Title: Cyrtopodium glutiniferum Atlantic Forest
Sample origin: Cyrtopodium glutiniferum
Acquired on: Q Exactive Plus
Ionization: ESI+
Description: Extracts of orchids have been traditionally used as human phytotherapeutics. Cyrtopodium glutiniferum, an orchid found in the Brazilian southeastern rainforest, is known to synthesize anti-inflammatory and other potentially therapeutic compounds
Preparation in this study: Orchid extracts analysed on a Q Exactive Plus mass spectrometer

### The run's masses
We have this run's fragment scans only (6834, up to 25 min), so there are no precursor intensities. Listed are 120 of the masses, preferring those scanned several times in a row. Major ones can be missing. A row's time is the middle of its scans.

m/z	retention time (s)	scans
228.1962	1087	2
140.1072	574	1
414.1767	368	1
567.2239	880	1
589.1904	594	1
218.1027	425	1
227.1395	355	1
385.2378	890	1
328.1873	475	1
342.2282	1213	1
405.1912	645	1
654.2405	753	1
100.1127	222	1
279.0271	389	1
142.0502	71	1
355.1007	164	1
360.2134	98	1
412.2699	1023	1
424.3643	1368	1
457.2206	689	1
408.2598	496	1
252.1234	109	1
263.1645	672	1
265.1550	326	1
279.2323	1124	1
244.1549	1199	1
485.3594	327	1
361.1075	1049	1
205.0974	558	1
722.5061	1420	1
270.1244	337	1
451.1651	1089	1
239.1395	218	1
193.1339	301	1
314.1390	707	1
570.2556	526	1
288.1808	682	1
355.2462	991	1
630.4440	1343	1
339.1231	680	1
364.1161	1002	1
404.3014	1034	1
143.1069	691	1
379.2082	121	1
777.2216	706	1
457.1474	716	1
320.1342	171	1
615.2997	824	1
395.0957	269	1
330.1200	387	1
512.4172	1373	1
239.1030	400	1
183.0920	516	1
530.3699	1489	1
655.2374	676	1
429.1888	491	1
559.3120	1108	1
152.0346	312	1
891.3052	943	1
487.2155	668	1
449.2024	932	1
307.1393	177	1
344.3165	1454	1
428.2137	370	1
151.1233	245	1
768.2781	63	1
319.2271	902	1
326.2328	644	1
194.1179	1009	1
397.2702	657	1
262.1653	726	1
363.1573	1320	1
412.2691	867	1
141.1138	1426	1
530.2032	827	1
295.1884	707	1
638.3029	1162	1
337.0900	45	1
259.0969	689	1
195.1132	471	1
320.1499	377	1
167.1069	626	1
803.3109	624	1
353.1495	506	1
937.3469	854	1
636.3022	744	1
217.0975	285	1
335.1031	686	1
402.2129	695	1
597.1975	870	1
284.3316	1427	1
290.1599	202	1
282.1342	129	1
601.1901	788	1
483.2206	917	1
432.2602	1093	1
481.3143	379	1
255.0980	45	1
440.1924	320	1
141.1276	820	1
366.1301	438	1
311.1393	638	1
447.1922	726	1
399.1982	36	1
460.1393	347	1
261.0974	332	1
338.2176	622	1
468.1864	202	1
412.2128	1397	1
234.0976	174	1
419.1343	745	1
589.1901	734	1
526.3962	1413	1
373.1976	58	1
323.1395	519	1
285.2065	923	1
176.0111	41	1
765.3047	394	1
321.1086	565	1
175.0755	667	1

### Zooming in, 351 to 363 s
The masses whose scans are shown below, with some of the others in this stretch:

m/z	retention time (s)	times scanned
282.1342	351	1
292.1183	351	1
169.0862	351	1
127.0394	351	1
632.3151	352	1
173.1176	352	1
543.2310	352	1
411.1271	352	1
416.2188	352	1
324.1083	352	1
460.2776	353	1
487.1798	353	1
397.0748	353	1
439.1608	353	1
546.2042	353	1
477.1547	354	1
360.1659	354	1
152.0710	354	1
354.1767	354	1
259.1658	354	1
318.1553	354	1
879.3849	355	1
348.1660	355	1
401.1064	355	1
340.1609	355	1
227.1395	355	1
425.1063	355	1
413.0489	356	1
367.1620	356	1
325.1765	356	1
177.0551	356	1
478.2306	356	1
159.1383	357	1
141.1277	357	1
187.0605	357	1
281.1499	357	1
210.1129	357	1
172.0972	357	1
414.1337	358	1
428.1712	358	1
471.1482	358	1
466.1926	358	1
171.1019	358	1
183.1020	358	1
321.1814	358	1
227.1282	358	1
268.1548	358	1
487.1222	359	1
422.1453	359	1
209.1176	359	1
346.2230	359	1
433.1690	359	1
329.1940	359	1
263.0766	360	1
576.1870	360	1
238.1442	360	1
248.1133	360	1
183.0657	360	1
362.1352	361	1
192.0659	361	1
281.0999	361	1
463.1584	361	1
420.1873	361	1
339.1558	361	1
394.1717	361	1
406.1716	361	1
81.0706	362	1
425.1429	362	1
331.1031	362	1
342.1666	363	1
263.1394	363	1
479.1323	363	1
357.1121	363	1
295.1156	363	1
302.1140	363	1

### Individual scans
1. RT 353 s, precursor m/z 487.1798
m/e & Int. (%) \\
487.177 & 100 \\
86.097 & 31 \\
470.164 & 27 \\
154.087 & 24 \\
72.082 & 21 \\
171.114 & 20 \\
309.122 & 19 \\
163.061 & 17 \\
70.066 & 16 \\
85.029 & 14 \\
Low-mass fragments fit 171.114 C8H15N2O2+, 163.061 C6H11O5+, 154.087 C8H12NO2+, 86.097 C5H12N+, 85.029 C4H5O2+, 70.066 C4H8N+.

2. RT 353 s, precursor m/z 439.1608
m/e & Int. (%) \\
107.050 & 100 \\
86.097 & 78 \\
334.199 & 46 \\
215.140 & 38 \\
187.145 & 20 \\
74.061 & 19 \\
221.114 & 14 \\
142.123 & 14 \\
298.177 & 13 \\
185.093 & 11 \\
Low-mass fragments fit 142.123 C8H16NO+, 107.050 C7H7O+, 86.097 C5H12N+, 74.061 C3H8NO+.

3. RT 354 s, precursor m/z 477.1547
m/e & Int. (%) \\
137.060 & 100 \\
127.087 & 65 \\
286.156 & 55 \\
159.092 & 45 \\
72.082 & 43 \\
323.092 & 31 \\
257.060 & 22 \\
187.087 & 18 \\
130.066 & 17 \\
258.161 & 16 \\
Low-mass fragments fit 159.092 C10H11N2+, 130.066 C9H8N+, 127.087 C6H11N2O+, 72.082 C4H10N+. Candidate ion formulas, none certain: C22H26ClN4O6+, score 0.09.

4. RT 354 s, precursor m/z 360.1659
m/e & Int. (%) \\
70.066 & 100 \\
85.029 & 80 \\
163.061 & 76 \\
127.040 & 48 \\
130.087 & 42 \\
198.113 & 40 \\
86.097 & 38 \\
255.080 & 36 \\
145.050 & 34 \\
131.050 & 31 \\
Composition C16H26NO8+; not identified further.
Peak formulas, by exact mass:
  m/z 85.029 C4H5O2+
  m/z 127.040 C6H7O3+
  m/z 131.050 C9H7O+
  m/z 145.050 C6H9O4+
  m/z 163.061 C6H11O5+
  m/z 198.113 C10H16NO3+

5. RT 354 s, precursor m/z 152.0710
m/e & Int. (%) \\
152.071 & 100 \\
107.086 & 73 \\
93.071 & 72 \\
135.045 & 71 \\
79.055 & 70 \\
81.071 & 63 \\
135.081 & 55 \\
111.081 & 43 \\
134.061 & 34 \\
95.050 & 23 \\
Composition C8H10NO2+; not identified further.
Peak formulas, by exact mass:
  m/z 79.055 C6H7+ (C2H3NO2 lost)
  m/z 81.071 C6H9+ (C2HNO2 lost)
  m/z 93.071 C7H9+ (CHNO2 lost)
  m/z 95.050 C6H7O+ (C2H3NO lost)
  m/z 134.061 C8H8NO+ (H2O lost)
  m/z 135.045 C8H7O2+ (NH3 lost)
  m/z 152.071 C8H10NO2+ precursor

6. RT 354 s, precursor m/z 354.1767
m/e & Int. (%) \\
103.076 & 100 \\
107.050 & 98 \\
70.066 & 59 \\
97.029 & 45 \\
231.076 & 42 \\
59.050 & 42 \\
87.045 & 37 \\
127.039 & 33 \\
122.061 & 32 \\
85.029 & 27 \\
Tentative composition C14H28NO9+. The call may need more than this one scan.
Peak formulas, by exact mass:
  m/z 59.050 C3H7O+
  m/z 85.029 C4H5O2+
  m/z 87.045 C4H7O2+
  m/z 97.029 C5H5O2+
  m/z 103.076 C5H11O2+
  m/z 107.050 C7H7O+
  m/z 127.039 C6H7O3+

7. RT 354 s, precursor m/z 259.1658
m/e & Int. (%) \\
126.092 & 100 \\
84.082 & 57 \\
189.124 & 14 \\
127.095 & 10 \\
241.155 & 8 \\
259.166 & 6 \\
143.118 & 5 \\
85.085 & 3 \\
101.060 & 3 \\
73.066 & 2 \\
Ion C12H23N2O4+, likely [M+H]+ of C12H22N2O4; structure open. Likely class: Carboxylic acids and derivatives.
Structure candidates for C12H22N2O4 [M+H]+, most likely first:
  CCCC(=O)NC(CCCCNC(C)=O)C(=O)O (in silico): 20%
  CCCC(=O)NCCCCC(NC(C)=O)C(=O)O (in silico): 4%
  none of these: 76%
Peak formulas, by exact mass:
  m/z 84.082 C5H10N+
  m/z 126.092 C7H12NO+
  m/z 143.118 C7H15N2O+
  m/z 189.124 C8H17N2O3+ (C4H6O lost)
  m/z 241.155 C12H21N2O3+ (H2O lost)
  m/z 259.166 C12H23N2O4+ precursor

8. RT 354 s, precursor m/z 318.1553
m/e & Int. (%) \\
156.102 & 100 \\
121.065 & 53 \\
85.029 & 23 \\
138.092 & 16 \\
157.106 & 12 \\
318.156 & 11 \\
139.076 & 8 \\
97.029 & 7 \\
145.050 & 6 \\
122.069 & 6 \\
Composition C14H24NO7+; not identified further.
Peak formulas, by exact mass:
  m/z 85.029 C4H5O2+
  m/z 97.029 C5H5O2+
  m/z 121.065 C8H9O+
  m/z 138.092 C8H12NO+
  m/z 139.076 C8H11O2+
  m/z 145.050 C6H9O4+
  m/z 156.102 C8H14NO2+
  m/z 318.156 C14H24NO7+ precursor

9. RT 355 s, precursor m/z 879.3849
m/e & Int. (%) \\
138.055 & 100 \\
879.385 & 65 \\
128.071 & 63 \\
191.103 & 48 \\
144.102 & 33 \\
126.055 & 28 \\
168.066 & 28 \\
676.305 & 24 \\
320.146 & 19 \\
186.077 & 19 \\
Ion C36H59N6O19+, likely [M+H]+ of C36H58N6O19; structure open. Likely class: Carboxylic acids and derivatives.
Structure candidates for C36H58N6O19 [M+H]+, most likely first:
  CC(=O)NC1C(OC2C3COC(O3)C(NC(C)=O)C2OC(C)C(=O)NC(C(=O)NC(CCC(=O)NC(CCCC(N)C(=O)O)C(=O)O)C(=O)O)C(C)C)OC(CO)C(O)C1O (in silico): 17%
  none of these: 83%
Peak formulas, by exact mass:
  m/z 126.055 C6H8NO2+
  m/z 128.071 C6H10NO2+
  m/z 138.055 C7H8NO2+
  m/z 144.102 C7H14NO2+
  m/z 168.066 C8H10NO3+
  m/z 186.077 C8H12NO4+
  m/z 191.103 C7H15N2O4+
  m/z 320.146 C12H22N3O7+
  m/z 879.385 C36H59N6O19+ precursor

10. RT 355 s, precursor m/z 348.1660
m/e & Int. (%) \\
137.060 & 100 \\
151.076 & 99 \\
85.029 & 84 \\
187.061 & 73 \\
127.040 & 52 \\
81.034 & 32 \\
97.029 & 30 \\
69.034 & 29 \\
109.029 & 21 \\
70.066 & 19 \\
Composition C15H26NO8+; not identified further. Likely class: Organooxygen compounds.
Peak formulas, by exact mass:
  m/z 69.034 C4H5O+
  m/z 81.034 C5H5O+
  m/z 85.029 C4H5O2+
  m/z 97.029 C5H5O2+
  m/z 109.029 C6H5O2+
  m/z 127.040 C6H7O3+
  m/z 137.060 C8H9O2+
  m/z 151.076 C9H11O2+
  m/z 187.061 C8H11O5+

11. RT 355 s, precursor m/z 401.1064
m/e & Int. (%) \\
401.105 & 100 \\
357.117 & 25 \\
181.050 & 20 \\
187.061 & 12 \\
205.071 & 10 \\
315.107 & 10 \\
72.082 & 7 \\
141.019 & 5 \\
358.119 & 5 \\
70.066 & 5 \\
Mass differences fit CO2 to 357.117, C3H2O3 to 315.107. Low-mass fragments fit 141.019 C6H5O4+, 72.082 C4H10N+.

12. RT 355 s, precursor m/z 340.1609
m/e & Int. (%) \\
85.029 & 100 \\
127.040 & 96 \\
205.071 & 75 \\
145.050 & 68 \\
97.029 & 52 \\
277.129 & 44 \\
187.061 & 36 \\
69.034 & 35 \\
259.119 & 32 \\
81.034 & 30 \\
Ion C13H26NO9+, likely [M+NH4]+ of C13H22O9; structure open.
Peak formulas, by exact mass:
  m/z 69.034 C4H5O+
  m/z 81.034 C5H5O+
  m/z 85.029 C4H5O2+
  m/z 97.029 C5H5O2+
  m/z 127.040 C6H7O3+
  m/z 145.050 C6H9O4+
  m/z 187.061 C8H11O5+
  m/z 205.071 C8H13O6+
  m/z 259.119 C12H19O6+
  m/z 277.129 C12H21O7+ (CH5NO2 lost)

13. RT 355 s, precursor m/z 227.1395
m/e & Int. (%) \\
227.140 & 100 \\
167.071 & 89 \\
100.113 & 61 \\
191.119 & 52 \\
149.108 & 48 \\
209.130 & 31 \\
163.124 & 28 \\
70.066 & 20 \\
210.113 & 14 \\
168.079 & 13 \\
Ion C11H19N2O3+, likely [M+H]+ of C11H18N2O3; structure open.
Peak formulas, by exact mass:
  m/z 70.066 C4H8N+
  m/z 100.113 C6H14N+
  m/z 149.108 C9H13N2+ (C2H6O3 lost)
  m/z 163.124 C10H15N2+ (CH2O2 + H2O lost)
  m/z 167.071 C9H11O3+ (C2H8N2 lost)
  m/z 168.079 C9H12O3+•
  m/z 191.119 C11H15N2O+ (2 H2O lost)
  m/z 209.130 C11H17N2O2+ (H2O lost)
  m/z 210.113 C11H16NO3+ (NH3 lost)
  m/z 227.140 C11H19N2O3+ precursor

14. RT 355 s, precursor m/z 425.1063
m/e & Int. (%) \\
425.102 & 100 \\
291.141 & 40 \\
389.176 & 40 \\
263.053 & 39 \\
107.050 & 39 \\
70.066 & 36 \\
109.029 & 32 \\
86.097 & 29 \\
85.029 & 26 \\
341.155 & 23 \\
Mass differences fit C6H10O5 to 263.053. Low-mass fragments fit 109.029 C6H5O2+, 107.050 C7H7O+, 86.097 C5H12N+, 85.029 C4H5O2+.

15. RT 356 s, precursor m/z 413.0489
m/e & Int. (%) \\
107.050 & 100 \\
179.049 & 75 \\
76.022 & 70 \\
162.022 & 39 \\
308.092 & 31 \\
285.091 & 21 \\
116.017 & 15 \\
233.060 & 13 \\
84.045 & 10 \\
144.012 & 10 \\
Low-mass fragments fit 107.050 C7H7O+, 84.045 C4H6NO+.

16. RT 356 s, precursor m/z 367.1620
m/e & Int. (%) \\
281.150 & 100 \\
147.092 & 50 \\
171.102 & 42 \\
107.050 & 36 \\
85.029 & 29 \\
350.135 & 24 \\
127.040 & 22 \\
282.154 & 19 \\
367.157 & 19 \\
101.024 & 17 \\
Ion C16H23N4O6+, likely [M+H]+ of C16H22N4O6; structure open. This scan alone may not settle the call.
Peak formulas, by exact mass:
  m/z 85.029 C4H5O2+
  m/z 101.024 C4H5O3+
  m/z 107.050 C7H7O+
  m/z 127.040 C6H7O3+
  m/z 147.092 C9H11N2+
  m/z 171.102 C9H15O3+
  m/z 281.150 C14H21N2O4+ (C2H2N2O2 lost)

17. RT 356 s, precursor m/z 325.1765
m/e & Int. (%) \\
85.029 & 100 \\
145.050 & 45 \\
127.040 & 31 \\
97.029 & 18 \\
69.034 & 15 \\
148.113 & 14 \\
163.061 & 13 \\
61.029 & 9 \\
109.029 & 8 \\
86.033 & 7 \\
Tentative composition C16H25N2O5+.
Structure candidates for C16H21NO5 [M+NH4]+, most likely first:
  2-(3-ethylindol-1-yl)-6-(hydroxymethyl)oxane-3,4,5-triol, CCc1cn(C2OC(CO)C(O)C(O)C2O)c2ccccc12: 10%
  none of these: 90%
Peak formulas, by exact mass:
  m/z 61.029 C2H5O2+
  m/z 69.034 C4H5O+
  m/z 85.029 C4H5O2+
  m/z 97.029 C5H5O2+
  m/z 109.029 C6H5O2+
  m/z 127.040 C6H7O3+
  m/z 145.050 C6H9O4+
  m/z 148.113 C10H14N+
  m/z 163.061 C6H11O5+

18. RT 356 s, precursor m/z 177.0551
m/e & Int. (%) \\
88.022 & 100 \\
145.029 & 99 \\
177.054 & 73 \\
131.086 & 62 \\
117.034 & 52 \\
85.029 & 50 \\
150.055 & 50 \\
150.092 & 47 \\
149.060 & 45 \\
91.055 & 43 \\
Composition C10H9O3+; not identified further.

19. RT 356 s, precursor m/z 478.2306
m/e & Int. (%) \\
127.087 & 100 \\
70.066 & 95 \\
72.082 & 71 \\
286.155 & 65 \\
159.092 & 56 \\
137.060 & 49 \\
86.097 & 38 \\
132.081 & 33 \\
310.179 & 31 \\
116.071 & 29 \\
Low-mass fragments fit 159.092 C10H11N2+, 132.081 C9H10N+, 127.087 C6H11N2O+, 116.071 C5H10NO2+, 86.097 C5H12N+, 72.082 C4H10N+. Candidate ion formulas, none certain: C22H32N5O7+, score 0.18.

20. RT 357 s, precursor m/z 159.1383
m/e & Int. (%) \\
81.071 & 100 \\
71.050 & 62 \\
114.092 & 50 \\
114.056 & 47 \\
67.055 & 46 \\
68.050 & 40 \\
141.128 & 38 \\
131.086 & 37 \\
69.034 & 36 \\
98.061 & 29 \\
Mass differences fit H2O to 141.128. Low-mass fragments fit 141.128 C9H17O+, 114.092 C6H12NO+, 71.050 C4H7O+.

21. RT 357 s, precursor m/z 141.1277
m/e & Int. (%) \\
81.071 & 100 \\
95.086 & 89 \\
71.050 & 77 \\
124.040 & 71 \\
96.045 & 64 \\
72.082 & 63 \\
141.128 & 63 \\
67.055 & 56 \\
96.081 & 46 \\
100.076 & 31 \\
Ion C9H17O+, likely [M+H]+ of C9H16O; structure open.

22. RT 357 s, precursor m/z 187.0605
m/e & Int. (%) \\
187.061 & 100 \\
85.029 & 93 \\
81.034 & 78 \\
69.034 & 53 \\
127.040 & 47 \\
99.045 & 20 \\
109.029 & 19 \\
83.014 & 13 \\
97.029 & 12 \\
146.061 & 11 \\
Composition C8H11O5+; not identified further.
Structure candidates, most likely first:
  CC(=O)OC1C2OCC(O2)C(O)C1O as [M+H-H2O]+: 15%
  CC(=O)OC1C(O)C2COC(O2)C1O as [M+H-H2O]+: 12%
  CC(=O)OC1C2OCC(O2)C2OC21 as [M+H]+: 3%
  none of these: 70%
Peak formulas, by exact mass:
  m/z 69.034 C4H5O+
  m/z 81.034 C5H5O+
  m/z 83.014 C4H3O2+
  m/z 85.029 C4H5O2+
  m/z 97.029 C5H5O2+ (C3H6O3 lost)
  m/z 99.045 C5H7O2+ (C3H4O3 lost)
  m/z 109.029 C6H5O2+ (C2H6O3 lost)
  m/z 127.040 C6H7O3+ (C2H4O2 lost)
  m/z 187.061 C8H11O5+ precursor

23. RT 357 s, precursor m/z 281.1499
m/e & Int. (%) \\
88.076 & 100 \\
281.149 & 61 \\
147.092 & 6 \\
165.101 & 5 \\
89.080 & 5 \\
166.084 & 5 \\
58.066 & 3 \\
Candidate ion formulas, none certain: C14H21N2O4+, score 0.80. The first would be C14H20N2O4 as [M+H]+. Assuming C14H21N2O4+: peaks explained: 147.092 C9H11N2+, 88.076 C4H10NO+.

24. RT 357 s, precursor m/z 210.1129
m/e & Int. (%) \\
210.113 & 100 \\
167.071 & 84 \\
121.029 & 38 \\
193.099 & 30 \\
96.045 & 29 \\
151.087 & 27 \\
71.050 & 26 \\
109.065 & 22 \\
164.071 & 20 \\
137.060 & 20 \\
Comes out with scan 13, and the two masses fit one molecule, C11H18N2O3, as [M+H]+ there and [M+H-NH3]+ here. So this ion is probably C11H16NO3+.
Peak formulas, by exact mass:
  m/z 71.050 C4H7O+
  m/z 96.045 C5H6NO+
  m/z 109.065 C7H9O+
  m/z 121.029 C7H5O2+ (C4H11NO lost)
  m/z 137.060 C8H9O2+ (C3H7NO lost)
  m/z 164.071 C9H10NO2+ (C2H6O lost)
  m/z 167.071 C9H11O3+ (C2H5N lost)
  m/z 210.113 C11H16NO3+ precursor

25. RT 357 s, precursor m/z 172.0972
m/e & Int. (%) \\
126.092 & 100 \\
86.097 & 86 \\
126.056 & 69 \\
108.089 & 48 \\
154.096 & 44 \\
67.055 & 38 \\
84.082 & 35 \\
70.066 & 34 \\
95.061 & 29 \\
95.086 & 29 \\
Ion C8H14NO3+, likely [M+H]+ of C8H13NO3; structure open.
Peak formulas, by exact mass:
  m/z 67.055 C5H7+
  m/z 70.066 C4H8N+
  m/z 84.082 C5H10N+ (C3H4O3 lost)
  m/z 86.097 C5H12N+ (C3H2O3 lost)
  m/z 95.086 C7H11+ (CH3NO3 lost)
  m/z 126.056 C6H8NO2+ (C2H6O lost)
  m/z 126.092 C7H12NO+ (CH2O2 lost)

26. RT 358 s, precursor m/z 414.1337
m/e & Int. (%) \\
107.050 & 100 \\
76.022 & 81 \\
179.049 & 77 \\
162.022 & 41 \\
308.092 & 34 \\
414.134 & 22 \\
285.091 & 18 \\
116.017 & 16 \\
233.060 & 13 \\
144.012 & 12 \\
[M+H]+ of S-(4-Hydroxybenzyl)glutathione (C17H23N3O7S); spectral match. NC(CCC(=O)NC(CSCc1ccc(O)cc1)C(=O)NCC(=O)O)C(=O)O The isomer C=CC=CC=CC(=O)NC(CCC(=O)NC(CS)C(=O)NCC(=O)O)C(=O)O fits about as well.
Peak formulas, by exact mass:
  m/z 76.022 C2H6NS+
  m/z 107.050 C7H7O+
  m/z 116.017 C4H6NOS+
  m/z 144.012 C5H6NO2S+
  m/z 162.022 C5H8NO3S+
  m/z 179.049 C5H11N2O3S+
  m/z 285.091 C12H17N2O4S+
  m/z 308.092 C10H18N3O6S+
  m/z 414.134 C17H24N3O7S+ precursor

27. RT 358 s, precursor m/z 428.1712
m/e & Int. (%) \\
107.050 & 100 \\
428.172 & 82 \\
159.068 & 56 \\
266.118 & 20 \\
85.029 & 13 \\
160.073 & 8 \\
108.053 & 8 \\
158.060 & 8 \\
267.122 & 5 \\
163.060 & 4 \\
Ion C23H26NO7+, likely [M+H]+ of C23H25NO7; structure open.
Peak formulas, by exact mass:
  m/z 85.029 C4H5O2+
  m/z 107.050 C7H7O+
  m/z 158.060 C10H8NO+
  m/z 159.068 C10H9NO+•
  m/z 163.060 C6H11O5+
  m/z 266.118 C17H16NO2+
  m/z 428.172 C23H26NO7+ precursor

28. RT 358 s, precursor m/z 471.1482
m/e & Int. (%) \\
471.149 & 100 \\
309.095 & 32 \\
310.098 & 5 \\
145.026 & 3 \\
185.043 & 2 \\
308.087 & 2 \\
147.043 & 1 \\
Ion C19H28NaO12+, likely [M+Na]+ of C19H28O12; structure open. Likely class: Organooxygen compounds.
Peak formulas, by exact mass:
  m/z 145.026 C7H6NaO2+
  m/z 185.043 C6H10NaO5+
  m/z 309.095 C13H18NaO7+
  m/z 471.149 C19H28NaO12+ precursor

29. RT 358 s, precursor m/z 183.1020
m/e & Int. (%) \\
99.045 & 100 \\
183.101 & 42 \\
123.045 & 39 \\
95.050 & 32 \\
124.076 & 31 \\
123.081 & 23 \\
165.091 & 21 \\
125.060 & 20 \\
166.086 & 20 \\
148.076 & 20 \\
Ion C10H15O3+, likely [M+H]+ of C10H14O3; structure open.
Peak formulas, by exact mass:
  m/z 95.050 C6H7O+ (C4H8O2 lost)
  m/z 99.045 C5H7O2+ (C5H8O lost)
  m/z 123.045 C7H7O2+ (C3H8O lost)
  m/z 123.081 C8H11O+ (C2H4O2 lost)
  m/z 125.060 C7H9O2+ (C3H6O lost)
  m/z 165.091 C10H13O2+ (H2O lost)
  m/z 183.101 C10H15O3+ precursor

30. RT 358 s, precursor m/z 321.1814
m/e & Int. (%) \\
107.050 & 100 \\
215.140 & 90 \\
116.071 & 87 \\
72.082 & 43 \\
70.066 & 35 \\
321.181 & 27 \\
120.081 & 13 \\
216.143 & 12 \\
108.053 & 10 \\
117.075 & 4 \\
Ion C17H25N2O4+, likely [M+H]+ of C17H24N2O4; structure open. Likely class: Carboxylic acids and derivatives.
Structure candidates for C17H24N2O4 [M+H]+, most likely first:
  CC(C)C(NCc1ccccc1O)C(=O)N1CCCC1C(=O)O (in silico): 13%
  none of these: 87%
Peak formulas, by exact mass:
  m/z 70.066 C4H8N+
  m/z 72.082 C4H10N+
  m/z 107.050 C7H7O+
  m/z 116.071 C5H10NO2+
  m/z 120.081 C8H10N+
  m/z 215.140 C10H19N2O3+
  m/z 321.181 C17H25N2O4+ precursor

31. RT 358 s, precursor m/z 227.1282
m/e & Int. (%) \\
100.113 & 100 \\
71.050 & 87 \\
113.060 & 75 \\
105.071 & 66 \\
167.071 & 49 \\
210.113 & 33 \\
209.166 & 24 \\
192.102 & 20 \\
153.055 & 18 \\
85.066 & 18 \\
Ion C12H19O4+, likely [M+H]+ of C12H18O4; structure open.
Peak formulas, by exact mass:
  m/z 71.050 C4H7O+
  m/z 85.066 C5H9O+
  m/z 105.071 C8H9+
  m/z 113.060 C6H9O2+
  m/z 153.055 C8H9O3+ (C4H10O lost)
  m/z 167.071 C9H11O3+ (C3H8O lost)

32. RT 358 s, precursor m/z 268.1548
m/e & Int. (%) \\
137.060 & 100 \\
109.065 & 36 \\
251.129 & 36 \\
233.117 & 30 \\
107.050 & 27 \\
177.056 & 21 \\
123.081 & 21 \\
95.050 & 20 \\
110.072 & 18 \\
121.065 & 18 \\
Composition C14H22NO4+; not identified further.
Peak formulas, by exact mass:
  m/z 95.050 C6H7O+
  m/z 107.050 C7H7O+
  m/z 109.065 C7H9O+
  m/z 121.065 C8H9O+
  m/z 123.081 C8H11O+
  m/z 137.060 C8H9O2+
  m/z 251.129 C14H19O4+ (NH3 lost)

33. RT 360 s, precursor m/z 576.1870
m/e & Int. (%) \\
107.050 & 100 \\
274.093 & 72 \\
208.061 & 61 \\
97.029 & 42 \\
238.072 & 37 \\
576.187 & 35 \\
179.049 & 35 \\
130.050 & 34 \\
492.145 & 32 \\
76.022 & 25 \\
Ion C23H34N3O12S+, likely [M+H]+ of C23H33N3O12S; structure open. Likely class: Carboxylic acids and derivatives.
Peak formulas, by exact mass:
  m/z 76.022 C2H6NS+
  m/z 97.029 C5H5O2+
  m/z 107.050 C7H7O+
  m/z 130.050 C5H8NO3+
  m/z 179.049 C5H11N2O3S+
  m/z 208.061 C10H10NO4+
  m/z 238.072 C11H12NO5+
  m/z 274.093 C11H16NO7+
  m/z 492.145 C22H26N3O8S+
  m/z 576.187 C23H34N3O12S+ precursor

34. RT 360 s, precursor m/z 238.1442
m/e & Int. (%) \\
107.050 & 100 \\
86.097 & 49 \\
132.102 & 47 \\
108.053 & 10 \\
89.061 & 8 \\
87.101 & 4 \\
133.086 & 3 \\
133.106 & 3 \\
Ion C13H20NO3+, likely [M+H]+ of C13H19NO3; structure open. Likely class: Carboxylic acids and derivatives.
Peak formulas, by exact mass:
  m/z 86.097 C5H12N+
  m/z 107.050 C7H7O+
  m/z 132.102 C6H14NO2+

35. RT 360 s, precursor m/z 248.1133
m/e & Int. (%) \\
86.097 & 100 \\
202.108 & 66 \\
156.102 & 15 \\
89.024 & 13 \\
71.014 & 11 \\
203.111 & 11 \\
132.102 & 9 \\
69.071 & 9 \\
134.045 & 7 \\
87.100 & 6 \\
Level 3: related to the [M+H]+ ion of 2-(3-carboxypropanoylamino)-3-methylpentanoic acid, CCC(C)C(NC(=O)CCC(=O)O)C(=O)O, with +O (+15.9949 Da). Formula C10H17NO6, [M+H]+. Treat the relationship as a lead only.
Peak formulas, by exact mass:
  m/z 69.071 C5H9+
  m/z 71.014 C3H3O2+
  m/z 86.097 C5H12N+
  m/z 89.024 C3H5O3+
  m/z 132.102 C6H14NO2+
  m/z 134.045 C4H8NO4+
  m/z 202.108 C9H16NO4+ (CH2O2 lost)

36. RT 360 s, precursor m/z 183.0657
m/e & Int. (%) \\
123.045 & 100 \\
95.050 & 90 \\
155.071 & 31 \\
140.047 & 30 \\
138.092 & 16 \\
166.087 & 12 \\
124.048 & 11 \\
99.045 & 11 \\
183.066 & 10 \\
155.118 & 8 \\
Ion C9H11O4+, likely [M+H]+ of C9H10O4; structure open.
Structure candidates for C9H10O4 [M+H]+, most likely first:
  Syringaldehyde, COc1cc(C=O)cc(OC)c1O: 15%
  5-hydroxy-2,4-dimethoxybenzaldehyde, COc1cc(OC)c(C=O)cc1O: 3%
  4-hydroxy-2,5-dimethoxybenzaldehyde, COc1cc(C=O)c(OC)cc1O: 3%
  none of these: 79%
Peak formulas, by exact mass:
  m/z 95.050 C6H7O+ (C3H4O3 lost)
  m/z 99.045 C5H7O2+ (C4H4O2 lost)
  m/z 123.045 C7H7O2+ (C2H4O2 lost)
  m/z 140.047 C7H8O3+•
  m/z 155.071 C8H11O3+ (CO lost)
  m/z 183.066 C9H11O4+ precursor

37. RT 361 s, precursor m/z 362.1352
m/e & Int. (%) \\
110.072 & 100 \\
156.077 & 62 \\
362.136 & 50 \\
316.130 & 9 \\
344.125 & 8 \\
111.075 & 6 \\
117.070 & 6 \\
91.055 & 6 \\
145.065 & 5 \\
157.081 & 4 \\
Ion C17H20N3O6+, likely [M+H]+ of C17H19N3O6; structure open. Likely class: Carboxylic acids and derivatives.
Structure candidates for C17H19N3O6 [M+H]+, most likely first:
  O=C(CC(O)(Cc1ccccc1)C(=O)O)NC(Cc1cnc[nH]1)C(=O)O (in silico): 15%
  none of these: 85%
Peak formulas, by exact mass:
  m/z 91.055 C7H7+
  m/z 110.072 C5H8N3+
  m/z 117.070 C9H9+
  m/z 145.065 C10H9O+
  m/z 156.077 C6H10N3O2+
  m/z 316.130 C16H18N3O4+ (CH2O2 lost)
  m/z 344.125 C17H18N3O5+ (H2O lost)
  m/z 362.136 C17H20N3O6+ precursor

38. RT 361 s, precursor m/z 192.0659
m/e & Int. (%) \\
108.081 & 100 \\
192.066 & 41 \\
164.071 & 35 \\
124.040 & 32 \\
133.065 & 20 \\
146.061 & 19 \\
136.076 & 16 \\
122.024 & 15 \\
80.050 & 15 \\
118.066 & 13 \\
Composition C10H10NO3+; not identified further.
Peak formulas, by exact mass:
  m/z 80.050 C5H6N+
  m/z 108.081 C7H10N+ (C3O3 lost)
  m/z 118.066 C8H8N+ (C2H2O3 lost)
  m/z 122.024 C6H4NO2+ (C4H6O lost)
  m/z 124.040 C6H6NO2+ (C4H4O lost)
  m/z 133.065 C9H9O+ (CHNO2 lost)
  m/z 136.076 C8H10NO+ (C2O2 lost)
  m/z 146.061 C9H8NO+ (CH2O2 lost)
  m/z 164.071 C9H10NO2+ (CO lost)
  m/z 192.066 C10H10NO3+ precursor

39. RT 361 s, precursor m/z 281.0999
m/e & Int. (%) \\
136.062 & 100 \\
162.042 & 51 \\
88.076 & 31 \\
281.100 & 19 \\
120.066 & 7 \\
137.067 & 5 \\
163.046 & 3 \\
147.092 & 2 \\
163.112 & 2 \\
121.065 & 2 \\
Ion C10H13N6O4+, likely [M+H]+ of C10H12N6O4; structure open.
Structure candidates for C10H12N6O4 [M+H]+, most likely first:
  3-hydroxy-2-(7H-purin-6-ylcarbamoylamino)butanoic acid, CC(O)C(NC(=O)Nc1ncnc2nc[nH]c12)C(=O)O: 37%
  none of these: 63%
Peak formulas, by exact mass:
  m/z 88.076 C4H10NO+
  m/z 120.066 C4H10NO3+
  m/z 136.062 C5H6N5+
  m/z 162.042 C6H4N5O+
  m/z 281.100 C10H13N6O4+ precursor

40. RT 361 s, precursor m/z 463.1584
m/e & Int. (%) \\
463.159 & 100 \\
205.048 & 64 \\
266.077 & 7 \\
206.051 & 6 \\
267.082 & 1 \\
Ion C21H28NaO10+, likely [M+Na]+ of C21H28O10; structure open.
Structure candidates for C21H28O10 [M+Na]+, most likely first:
  COc1cc(C(O)C(CO)Oc2c(OC)cc(C(O)C(O)CO)cc2OC)ccc1O: 23%
  none of these: 77%
Peak formulas, by exact mass:
  m/z 205.048 C9H10NaO4+
  m/z 266.077 C11H15NaO6+•
  m/z 463.159 C21H28NaO10+ precursor

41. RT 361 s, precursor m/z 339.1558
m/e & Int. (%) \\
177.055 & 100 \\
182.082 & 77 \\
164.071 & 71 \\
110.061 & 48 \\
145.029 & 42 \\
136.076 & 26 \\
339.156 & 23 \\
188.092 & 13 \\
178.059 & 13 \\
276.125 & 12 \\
Ion C16H23N2O6+, likely [M+NH4]+ of C16H19NO6; structure open.
Peak formulas, by exact mass:
  m/z 110.061 C6H8NO+
  m/z 136.076 C8H10NO+
  m/z 145.029 C9H5O2+
  m/z 164.071 C9H10NO2+
  m/z 177.055 C10H9O3+
  m/z 182.082 C9H12NO3+
  m/z 188.092 C8H14NO4+
  m/z 276.125 C15H18NO4+ (CH5NO2 lost)
  m/z 339.156 C16H23N2O6+ precursor

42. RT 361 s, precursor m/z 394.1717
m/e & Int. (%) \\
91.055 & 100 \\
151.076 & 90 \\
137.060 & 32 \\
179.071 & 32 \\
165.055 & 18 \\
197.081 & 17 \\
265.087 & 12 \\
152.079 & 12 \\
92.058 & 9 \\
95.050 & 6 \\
Composition C16H28NO10+; not identified further.
Peak formulas, by exact mass:
  m/z 91.055 C7H7+
  m/z 95.050 C6H7O+
  m/z 137.060 C8H9O2+
  m/z 151.076 C9H11O2+
  m/z 165.055 C9H9O3+
  m/z 179.071 C10H11O3+
  m/z 197.081 C10H13O4+

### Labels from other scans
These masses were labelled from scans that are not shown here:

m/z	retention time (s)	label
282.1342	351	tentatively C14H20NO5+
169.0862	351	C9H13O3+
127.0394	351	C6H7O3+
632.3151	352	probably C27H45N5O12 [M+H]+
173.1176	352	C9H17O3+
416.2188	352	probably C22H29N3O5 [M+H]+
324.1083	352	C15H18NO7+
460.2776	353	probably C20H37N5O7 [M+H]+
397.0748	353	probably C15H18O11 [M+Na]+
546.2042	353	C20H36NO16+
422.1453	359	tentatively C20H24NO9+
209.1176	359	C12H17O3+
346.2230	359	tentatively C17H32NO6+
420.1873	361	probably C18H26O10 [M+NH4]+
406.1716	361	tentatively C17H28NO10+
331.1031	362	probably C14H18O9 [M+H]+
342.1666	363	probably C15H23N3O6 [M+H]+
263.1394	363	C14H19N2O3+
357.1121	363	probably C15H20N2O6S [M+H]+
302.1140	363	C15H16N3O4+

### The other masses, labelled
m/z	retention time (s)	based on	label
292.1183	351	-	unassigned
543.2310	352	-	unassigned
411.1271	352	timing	probably [M+2Na-H]+ of the molecule that gives 367.1620 (C16H22N4O6)
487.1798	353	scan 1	unassigned
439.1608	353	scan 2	unassigned
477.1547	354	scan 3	unassigned
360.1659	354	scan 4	C16H26NO8+
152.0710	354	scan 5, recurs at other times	C8H10NO2+ (perhaps background, or a peak's tail)
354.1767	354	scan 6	tentatively C14H28NO9+
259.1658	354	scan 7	probably C12H22N2O4 [M+H]+
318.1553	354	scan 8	C14H24NO7+
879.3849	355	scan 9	probably C36H58N6O19 [M+H]+
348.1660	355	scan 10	C15H26NO8+
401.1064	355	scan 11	unassigned
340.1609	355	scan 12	probably C13H22O9 [M+NH4]+
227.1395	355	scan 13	probably C11H18N2O3 [M+H]+
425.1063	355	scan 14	unassigned
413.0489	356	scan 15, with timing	probably [M+K]+ of the molecule that gives 397.0748 (C15H18O11)
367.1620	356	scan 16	probably C16H22N4O6 [M+H]+
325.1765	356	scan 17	tentatively C16H25N2O5+
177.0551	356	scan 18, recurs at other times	probably C10H9O3+ (perhaps background, or a peak's tail)
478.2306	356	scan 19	unassigned
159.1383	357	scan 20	unassigned
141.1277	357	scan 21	probably C9H16O [M+H]+
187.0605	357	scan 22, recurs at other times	C8H11O5+ (perhaps background, or a peak's tail)
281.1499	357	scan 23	unassigned
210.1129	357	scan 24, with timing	probably [M+H-NH3]+ of the molecule that gives 227.1395 (C11H18N2O3)
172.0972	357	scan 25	probably C8H13NO3 [M+H]+
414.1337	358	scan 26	putatively S-(4-Hydroxybenzyl)glutathione or an isomer, C17H23N3O7S [M+H]+
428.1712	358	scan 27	probably C23H25NO7 [M+H]+
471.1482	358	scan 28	probably C19H28O12 [M+Na]+
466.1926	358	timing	probably [M+NH4]+ of the molecule that gives 471.1482 (C19H28O12)
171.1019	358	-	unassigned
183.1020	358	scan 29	probably C10H14O3 [M+H]+
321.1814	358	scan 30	probably C17H24N2O4 [M+H]+
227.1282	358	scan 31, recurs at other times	probably C12H18O4 [M+H]+ (perhaps background, or a peak's tail)
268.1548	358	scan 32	C14H22NO4+
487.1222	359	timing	probably [M+K]+ of the molecule that gives 471.1482 (C19H28O12)
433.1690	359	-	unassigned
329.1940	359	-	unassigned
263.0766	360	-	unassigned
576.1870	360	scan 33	probably C23H33N3O12S [M+H]+
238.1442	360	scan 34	probably C13H19NO3 [M+H]+
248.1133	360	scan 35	probably C10H17NO6 [M+H]+
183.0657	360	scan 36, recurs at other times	probably C9H10O4 [M+H]+ (perhaps background, or a peak's tail)
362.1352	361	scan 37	probably C17H19N3O6 [M+H]+
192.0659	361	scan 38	C10H10NO3+
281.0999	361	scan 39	probably C10H12N6O4 [M+H]+
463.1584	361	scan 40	probably C21H28O10 [M+Na]+
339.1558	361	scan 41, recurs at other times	probably C16H19NO6 [M+NH4]+ (perhaps background, or a peak's tail)
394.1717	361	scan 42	C16H28NO10+
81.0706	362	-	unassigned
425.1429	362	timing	probably [M+Na]+ of the molecule that gives 420.1873 (C18H26O10)
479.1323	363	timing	probably [M+K]+ of the molecule that gives 463.1584 (C21H28O10)
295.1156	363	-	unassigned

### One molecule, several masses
- At 353 s, 2 masses probably come from one molecule, C15H18O11: 397.0748 [M+Na]+ and 413.0489 [M+K]+.
- At 355 s, 2 masses probably come from one molecule, C11H18N2O3: 227.1395 [M+H]+ and 210.1129 [M+H-NH3]+.
- At 356 s, 2 masses probably come from one molecule, C16H22N4O6: 367.1620 [M+H]+ and 411.1271 [M+2Na-H]+.
- At 358 s, 3 masses probably come from one molecule, C19H28O12: 471.1482 [M+Na]+, 466.1926 [M+NH4]+ and 487.1222 [M+K]+.
- At 361 s, 2 masses probably come from one molecule, C21H28O10: 463.1584 [M+Na]+ and 479.1323 [M+K]+.
- At 361 s, 2 masses probably come from one molecule, C18H26O10: 420.1873 [M+NH4]+ and 425.1429 [M+Na]+.